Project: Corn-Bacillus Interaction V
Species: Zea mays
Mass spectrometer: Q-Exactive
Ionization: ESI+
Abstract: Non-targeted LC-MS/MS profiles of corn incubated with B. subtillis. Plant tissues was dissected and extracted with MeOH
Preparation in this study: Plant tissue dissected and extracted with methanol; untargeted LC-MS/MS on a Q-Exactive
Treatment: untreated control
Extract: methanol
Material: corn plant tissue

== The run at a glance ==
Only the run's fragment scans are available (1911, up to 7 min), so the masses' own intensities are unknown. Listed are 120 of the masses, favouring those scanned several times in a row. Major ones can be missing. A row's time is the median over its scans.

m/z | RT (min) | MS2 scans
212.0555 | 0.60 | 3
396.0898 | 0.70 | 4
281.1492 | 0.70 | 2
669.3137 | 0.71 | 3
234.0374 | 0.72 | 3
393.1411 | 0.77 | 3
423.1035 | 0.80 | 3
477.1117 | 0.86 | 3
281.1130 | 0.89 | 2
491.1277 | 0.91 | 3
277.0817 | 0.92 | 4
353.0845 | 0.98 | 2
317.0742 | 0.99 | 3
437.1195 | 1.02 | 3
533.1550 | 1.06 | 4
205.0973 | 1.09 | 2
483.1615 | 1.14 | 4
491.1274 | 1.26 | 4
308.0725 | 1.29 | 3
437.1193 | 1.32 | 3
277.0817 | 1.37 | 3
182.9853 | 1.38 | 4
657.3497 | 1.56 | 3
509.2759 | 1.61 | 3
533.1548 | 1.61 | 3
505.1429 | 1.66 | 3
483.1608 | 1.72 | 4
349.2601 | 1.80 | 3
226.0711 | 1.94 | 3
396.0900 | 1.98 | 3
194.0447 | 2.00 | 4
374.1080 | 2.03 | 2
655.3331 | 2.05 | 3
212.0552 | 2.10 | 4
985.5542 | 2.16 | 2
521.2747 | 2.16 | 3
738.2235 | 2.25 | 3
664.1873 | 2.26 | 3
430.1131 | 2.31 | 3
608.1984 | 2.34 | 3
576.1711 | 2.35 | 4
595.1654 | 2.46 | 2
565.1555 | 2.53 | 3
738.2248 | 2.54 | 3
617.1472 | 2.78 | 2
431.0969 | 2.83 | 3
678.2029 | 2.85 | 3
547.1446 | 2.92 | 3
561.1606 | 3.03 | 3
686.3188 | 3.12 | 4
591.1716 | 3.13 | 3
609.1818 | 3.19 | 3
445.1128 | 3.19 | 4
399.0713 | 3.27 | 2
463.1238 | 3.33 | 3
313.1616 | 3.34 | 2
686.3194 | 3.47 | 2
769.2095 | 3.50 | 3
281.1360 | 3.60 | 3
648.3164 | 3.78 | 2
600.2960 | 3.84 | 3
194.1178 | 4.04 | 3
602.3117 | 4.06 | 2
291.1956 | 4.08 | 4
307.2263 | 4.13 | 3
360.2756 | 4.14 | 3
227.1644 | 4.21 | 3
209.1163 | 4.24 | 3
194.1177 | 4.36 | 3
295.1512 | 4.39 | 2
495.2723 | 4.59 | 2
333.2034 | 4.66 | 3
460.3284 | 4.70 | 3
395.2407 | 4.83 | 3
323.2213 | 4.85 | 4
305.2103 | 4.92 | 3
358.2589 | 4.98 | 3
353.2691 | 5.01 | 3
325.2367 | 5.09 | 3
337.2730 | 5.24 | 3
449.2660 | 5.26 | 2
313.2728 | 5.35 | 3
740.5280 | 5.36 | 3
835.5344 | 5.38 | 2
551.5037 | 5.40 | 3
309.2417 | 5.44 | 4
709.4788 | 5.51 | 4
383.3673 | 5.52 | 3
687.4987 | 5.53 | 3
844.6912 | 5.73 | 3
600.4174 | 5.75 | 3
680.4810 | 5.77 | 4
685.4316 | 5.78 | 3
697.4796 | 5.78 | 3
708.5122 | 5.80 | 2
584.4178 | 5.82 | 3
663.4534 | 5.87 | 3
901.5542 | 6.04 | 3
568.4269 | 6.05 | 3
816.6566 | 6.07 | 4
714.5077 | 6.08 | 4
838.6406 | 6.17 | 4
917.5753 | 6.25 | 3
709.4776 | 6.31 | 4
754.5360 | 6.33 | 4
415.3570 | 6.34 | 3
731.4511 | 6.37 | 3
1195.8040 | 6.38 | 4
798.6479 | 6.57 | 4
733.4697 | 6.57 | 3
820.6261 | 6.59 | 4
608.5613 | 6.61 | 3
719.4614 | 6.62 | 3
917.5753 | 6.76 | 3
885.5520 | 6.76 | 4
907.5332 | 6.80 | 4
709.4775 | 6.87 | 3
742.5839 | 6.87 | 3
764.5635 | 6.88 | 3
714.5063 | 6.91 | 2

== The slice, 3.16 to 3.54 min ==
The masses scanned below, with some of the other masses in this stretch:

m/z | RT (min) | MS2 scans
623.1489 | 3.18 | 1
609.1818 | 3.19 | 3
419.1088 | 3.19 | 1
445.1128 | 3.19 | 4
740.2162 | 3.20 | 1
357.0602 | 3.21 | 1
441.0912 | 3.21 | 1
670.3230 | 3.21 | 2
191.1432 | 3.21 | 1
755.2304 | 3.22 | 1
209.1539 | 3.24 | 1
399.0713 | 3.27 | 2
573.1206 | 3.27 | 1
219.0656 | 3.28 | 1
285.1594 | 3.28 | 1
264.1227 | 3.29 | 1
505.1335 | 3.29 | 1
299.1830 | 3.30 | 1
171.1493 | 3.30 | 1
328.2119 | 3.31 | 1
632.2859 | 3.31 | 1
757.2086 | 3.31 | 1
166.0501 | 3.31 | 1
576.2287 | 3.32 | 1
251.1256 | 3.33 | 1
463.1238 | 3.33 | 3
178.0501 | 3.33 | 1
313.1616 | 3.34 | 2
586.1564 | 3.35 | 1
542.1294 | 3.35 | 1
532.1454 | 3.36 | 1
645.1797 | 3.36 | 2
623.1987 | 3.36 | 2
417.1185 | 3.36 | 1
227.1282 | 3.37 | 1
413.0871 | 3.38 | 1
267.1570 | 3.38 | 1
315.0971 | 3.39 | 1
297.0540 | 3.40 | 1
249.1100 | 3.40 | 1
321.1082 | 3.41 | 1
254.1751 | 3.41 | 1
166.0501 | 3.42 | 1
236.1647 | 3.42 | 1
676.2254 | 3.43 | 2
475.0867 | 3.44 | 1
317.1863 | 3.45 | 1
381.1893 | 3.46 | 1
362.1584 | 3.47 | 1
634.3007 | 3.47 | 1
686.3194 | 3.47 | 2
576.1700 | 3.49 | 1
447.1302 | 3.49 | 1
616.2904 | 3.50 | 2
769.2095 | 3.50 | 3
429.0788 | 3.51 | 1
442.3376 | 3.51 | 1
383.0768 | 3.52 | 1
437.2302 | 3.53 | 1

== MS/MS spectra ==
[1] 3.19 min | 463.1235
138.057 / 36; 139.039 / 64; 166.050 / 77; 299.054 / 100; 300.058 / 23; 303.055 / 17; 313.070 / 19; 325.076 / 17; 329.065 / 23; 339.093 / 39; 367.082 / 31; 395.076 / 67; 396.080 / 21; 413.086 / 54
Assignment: Ion formula C22H23O11+; adduct and structure open. Estimated probability 1.00.

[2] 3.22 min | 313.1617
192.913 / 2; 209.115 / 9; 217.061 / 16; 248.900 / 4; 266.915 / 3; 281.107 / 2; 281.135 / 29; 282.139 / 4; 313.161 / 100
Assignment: Mass differences fit CH4O to 281.135. C14H26NaO6+; most likely C14H26O6 as [M+Na]+. No structure assigned. Estimated probability 0.72.

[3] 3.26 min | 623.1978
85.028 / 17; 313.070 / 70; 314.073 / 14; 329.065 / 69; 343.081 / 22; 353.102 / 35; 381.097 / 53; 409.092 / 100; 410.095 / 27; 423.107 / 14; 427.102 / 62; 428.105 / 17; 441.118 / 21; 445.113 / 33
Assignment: C29H35O15+; most likely C29H34O15 as [M+H]+. No structure assigned. Estimated probability 0.93. Class: Flavonoids.

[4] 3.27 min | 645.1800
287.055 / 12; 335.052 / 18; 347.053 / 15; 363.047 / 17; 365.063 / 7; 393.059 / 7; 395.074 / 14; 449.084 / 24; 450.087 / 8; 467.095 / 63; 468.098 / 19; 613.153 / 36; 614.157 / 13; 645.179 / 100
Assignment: Comes out with scan 3, and the two masses fit one molecule, C29H34O15, as [M+H]+ there and [M+Na]+ here. The ion is then C29H34NaO15+.

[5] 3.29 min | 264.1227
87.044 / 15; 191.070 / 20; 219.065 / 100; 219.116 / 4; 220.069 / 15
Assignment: Ion formula C14H18NO4+; adduct and structure open. Estimated probability 0.99.

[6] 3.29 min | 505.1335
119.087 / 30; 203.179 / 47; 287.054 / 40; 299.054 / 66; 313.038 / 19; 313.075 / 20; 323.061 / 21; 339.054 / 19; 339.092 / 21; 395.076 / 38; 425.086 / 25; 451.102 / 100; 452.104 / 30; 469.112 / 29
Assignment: C24H25O12+; most likely C24H24O12 as [M+H]+. No structure assigned. Estimated probability 0.97.

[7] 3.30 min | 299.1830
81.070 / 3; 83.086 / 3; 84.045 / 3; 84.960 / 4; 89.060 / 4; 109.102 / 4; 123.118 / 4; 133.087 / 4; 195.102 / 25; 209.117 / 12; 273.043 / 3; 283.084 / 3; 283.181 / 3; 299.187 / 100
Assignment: Low-mass fragments fit 133.087 C6H13O3+, 109.102 C8H13+, 89.060 C4H9O2+, 83.086 C6H11+, 81.070 C6H9+. No formula scored well. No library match.

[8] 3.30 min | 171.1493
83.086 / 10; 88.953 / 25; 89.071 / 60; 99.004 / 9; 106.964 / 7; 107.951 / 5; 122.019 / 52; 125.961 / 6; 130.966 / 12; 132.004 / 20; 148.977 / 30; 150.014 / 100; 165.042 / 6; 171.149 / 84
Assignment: Tentative composition C9H19N2O+. The call may need more than this one scan. Some main peaks are unassigned, so the spectrum may be mixed.

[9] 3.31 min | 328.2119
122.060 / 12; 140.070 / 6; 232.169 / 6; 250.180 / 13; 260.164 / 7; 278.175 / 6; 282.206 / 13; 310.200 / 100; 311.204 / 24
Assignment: Ion formula C17H30NO5+; adduct and structure open. Estimated probability 0.99.

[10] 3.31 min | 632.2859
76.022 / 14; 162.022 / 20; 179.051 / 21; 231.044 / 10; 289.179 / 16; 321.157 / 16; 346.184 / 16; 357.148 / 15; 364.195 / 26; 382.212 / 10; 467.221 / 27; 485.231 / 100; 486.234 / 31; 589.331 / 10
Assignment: C28H46N3O11S+; most likely C28H45N3O11S as [M+H]+. No structure assigned. Estimated probability 0.79. Class: Carboxylic acids and derivatives. This scan alone may not settle the call.

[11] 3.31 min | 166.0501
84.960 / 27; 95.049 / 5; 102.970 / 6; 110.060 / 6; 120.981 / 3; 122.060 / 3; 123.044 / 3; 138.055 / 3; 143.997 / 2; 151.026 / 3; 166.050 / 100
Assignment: Likely calcium adduct ion: CaC2H12N3O3+. Estimated probability 0.59.

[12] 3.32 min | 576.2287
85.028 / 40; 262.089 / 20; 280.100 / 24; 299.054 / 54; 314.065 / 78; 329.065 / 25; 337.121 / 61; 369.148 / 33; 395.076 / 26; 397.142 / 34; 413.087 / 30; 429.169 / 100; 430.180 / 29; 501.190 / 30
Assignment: Low-mass fragments fit 85.028 C4H5O2+. No formula scored well. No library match.

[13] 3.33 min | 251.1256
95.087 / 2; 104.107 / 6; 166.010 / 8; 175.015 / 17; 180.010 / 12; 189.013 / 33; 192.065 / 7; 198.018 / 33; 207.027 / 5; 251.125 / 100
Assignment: Ion formula C12H20NaO4+; adduct and structure open. Another ion of the same compound would help confirm this.

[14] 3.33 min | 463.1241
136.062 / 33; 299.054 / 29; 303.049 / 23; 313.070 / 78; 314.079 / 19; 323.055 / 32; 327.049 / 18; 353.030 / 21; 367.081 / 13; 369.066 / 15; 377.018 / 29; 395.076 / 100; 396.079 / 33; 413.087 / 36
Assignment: Tentative composition C22H23O11+. Estimated probability 0.57.

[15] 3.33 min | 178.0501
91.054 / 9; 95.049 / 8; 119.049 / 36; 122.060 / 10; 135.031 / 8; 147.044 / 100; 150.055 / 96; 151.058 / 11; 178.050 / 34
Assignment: Mass differences fit CO to 150.055. Ion formula C9H8NO3+; adduct and structure open. Estimated probability 0.99.

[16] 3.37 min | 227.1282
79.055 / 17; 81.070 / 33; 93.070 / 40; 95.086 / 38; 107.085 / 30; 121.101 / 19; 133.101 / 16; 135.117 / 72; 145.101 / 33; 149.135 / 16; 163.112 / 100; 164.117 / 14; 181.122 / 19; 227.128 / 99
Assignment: C12H19O4+; most likely C12H18O4 as [M+H]+. No structure assigned. Estimated probability 0.90.

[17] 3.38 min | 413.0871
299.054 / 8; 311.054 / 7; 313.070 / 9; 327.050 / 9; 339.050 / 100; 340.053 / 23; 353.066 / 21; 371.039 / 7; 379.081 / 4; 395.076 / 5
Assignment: Mass differences fit C2H4O2 to 353.066. C21H17O9+; most likely C21H16O9 as [M+H]+. No structure assigned. Estimated probability 0.82.

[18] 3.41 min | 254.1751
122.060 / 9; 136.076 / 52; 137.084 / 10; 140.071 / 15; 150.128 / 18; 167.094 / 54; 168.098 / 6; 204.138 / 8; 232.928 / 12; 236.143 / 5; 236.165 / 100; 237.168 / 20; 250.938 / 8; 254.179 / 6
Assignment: C14H24NO3+; most likely C14H23NO3 as [M+H]+. No structure assigned. Estimated probability 0.95.

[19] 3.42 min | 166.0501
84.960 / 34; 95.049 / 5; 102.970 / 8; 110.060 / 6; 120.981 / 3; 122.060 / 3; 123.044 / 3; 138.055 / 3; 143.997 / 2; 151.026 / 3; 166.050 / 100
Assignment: Likely calcium adduct ion: CaC2H12N3O3+. Estimated probability 0.59.

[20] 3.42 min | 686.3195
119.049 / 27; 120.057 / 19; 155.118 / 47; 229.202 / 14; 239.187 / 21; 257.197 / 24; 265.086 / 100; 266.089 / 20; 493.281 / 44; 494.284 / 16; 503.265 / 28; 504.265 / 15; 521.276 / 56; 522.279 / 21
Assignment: Low-mass fragments fit 155.118 C8H15N2O+. Candidate ion formulas, none certain: C38H48N5O3S2+, score 0.15. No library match.

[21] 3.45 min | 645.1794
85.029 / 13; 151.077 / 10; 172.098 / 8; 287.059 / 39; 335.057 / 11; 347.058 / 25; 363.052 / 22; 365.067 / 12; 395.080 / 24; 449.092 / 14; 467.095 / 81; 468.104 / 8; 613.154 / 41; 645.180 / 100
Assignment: Comes out with scan 3, and the two masses fit one molecule, C29H34O15, as [M+H]+ there and [M+Na]+ here. The ion is then C29H34NaO15+.

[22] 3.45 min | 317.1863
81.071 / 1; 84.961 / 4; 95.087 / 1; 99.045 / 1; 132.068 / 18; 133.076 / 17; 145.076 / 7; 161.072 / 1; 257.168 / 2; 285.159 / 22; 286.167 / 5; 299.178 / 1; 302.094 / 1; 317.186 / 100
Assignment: C18H25N2O3+; most likely C18H24N2O3 as [M+H]+. No structure assigned. Estimated probability 0.75.
Chance of each structure for C18H24N2O3 [M+H]+: 46% Amquinate, CCCc1cc2c(O)c(C(=O)OC)cnc2cc1N(CC)CC | 54% none of these

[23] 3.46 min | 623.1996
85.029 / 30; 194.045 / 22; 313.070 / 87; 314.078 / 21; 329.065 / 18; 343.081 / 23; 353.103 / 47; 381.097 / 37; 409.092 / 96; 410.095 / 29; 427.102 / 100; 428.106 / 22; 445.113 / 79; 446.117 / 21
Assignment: C29H35O15+; most likely C29H34O15 as [M+H]+. No structure assigned. Estimated probability 0.77.

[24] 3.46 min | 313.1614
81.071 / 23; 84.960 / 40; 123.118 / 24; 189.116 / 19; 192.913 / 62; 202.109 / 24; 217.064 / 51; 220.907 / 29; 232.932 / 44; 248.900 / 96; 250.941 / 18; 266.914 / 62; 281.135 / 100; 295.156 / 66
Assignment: Mass differences fit CH4O to 281.135. Low-mass fragments fit 81.071 C6H9+. No formula scored well. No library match.

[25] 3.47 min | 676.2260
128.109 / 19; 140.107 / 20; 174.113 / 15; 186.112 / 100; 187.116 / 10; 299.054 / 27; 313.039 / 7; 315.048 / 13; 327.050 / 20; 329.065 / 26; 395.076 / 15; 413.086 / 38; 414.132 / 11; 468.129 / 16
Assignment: Tentative composition C32H38NO15+. Estimated probability 0.56.

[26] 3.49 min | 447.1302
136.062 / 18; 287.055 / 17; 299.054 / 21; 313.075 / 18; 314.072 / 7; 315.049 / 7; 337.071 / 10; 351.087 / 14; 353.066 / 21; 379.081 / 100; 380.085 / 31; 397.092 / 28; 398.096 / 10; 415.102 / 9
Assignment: C22H23O10+; most likely C22H22O10 as [M+H]+. No structure assigned. Estimated probability 0.92.

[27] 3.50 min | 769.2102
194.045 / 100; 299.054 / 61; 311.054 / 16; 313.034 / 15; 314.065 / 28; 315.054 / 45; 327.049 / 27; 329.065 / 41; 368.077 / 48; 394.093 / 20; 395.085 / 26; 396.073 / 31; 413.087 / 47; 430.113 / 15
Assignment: No formula scored well. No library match.

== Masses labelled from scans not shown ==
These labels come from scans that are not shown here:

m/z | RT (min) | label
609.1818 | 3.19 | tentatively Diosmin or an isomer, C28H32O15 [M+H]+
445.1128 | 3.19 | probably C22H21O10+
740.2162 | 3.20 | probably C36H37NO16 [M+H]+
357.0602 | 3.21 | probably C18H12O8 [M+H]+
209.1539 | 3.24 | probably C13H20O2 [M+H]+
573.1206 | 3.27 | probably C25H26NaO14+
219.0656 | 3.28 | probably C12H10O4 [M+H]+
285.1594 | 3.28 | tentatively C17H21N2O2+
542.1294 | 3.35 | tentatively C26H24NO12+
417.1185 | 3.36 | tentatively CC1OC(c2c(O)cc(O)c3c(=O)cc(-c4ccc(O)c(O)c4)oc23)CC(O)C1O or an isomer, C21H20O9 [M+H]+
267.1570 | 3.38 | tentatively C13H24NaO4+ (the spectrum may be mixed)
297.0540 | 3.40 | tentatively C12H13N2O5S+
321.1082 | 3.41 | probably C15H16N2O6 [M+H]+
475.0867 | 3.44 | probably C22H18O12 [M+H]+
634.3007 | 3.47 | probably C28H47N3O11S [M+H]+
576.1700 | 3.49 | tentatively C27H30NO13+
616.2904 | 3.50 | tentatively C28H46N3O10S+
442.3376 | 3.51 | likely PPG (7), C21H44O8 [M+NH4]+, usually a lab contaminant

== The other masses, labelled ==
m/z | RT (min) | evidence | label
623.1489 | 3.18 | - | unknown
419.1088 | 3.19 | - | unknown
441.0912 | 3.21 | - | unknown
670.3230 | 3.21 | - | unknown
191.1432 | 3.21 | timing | probably [M+H-H2O]+ of the molecule that gives 209.1539 (C13H20O2)
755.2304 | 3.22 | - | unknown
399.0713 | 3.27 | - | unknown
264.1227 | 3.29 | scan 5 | C14H18NO4+
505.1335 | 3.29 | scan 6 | probably C24H24O12 [M+H]+
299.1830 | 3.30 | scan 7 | unknown
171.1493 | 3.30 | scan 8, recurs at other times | tentatively C9H19N2O+ (the spectrum may be mixed) (perhaps background, or a peak's tail)
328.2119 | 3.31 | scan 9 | C17H30NO5+
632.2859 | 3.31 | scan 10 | probably C28H45N3O11S [M+H]+
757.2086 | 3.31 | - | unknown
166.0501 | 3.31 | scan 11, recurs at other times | probably a calcium adduct ion (perhaps background, or a peak's tail)
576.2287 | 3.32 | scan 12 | unknown
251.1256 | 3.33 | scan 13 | probably C12H20NaO4+
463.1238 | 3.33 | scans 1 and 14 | C22H23O11+
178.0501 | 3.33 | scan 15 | C9H8NO3+
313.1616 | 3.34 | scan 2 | probably C14H26O6 [M+Na]+
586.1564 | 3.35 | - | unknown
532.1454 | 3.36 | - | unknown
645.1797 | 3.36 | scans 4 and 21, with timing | probably [M+Na]+ of the molecule that gives 623.1987 (C29H34O15)
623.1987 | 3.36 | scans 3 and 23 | probably C29H34O15 [M+H]+
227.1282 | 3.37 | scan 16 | probably C12H18O4 [M+H]+
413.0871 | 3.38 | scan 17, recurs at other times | probably C21H16O9 [M+H]+ (perhaps background, or a peak's tail)
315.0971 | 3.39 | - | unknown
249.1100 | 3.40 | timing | probably [M+Na]+ of the molecule that gives 227.1282 (C12H18O4)
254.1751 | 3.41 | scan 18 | probably C14H23NO3 [M+H]+
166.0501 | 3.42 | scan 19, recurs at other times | probably a calcium adduct ion (perhaps background, or a peak's tail)
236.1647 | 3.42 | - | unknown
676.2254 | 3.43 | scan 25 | tentatively C32H38NO15+
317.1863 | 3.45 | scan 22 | probably C18H24N2O3 [M+H]+
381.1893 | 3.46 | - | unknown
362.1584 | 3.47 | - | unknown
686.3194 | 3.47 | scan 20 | unknown
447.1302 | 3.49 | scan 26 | probably C22H22O10 [M+H]+
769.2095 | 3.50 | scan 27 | unknown
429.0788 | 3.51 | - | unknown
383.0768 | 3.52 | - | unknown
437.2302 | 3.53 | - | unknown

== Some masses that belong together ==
- At 3.24 min, 2 masses probably come from one molecule, C13H20O2: 209.1539 [M+H]+ and 191.1432 [M+H-H2O]+.
- At 3.36 min, 2 masses probably come from one molecule, C29H34O15: 623.1987 [M+H]+ and 645.1797 [M+Na]+.
- At 3.37 min, 2 masses probably come from one molecule, C12H18O4: 227.1282 [M+H]+ and 249.1100 [M+Na]+.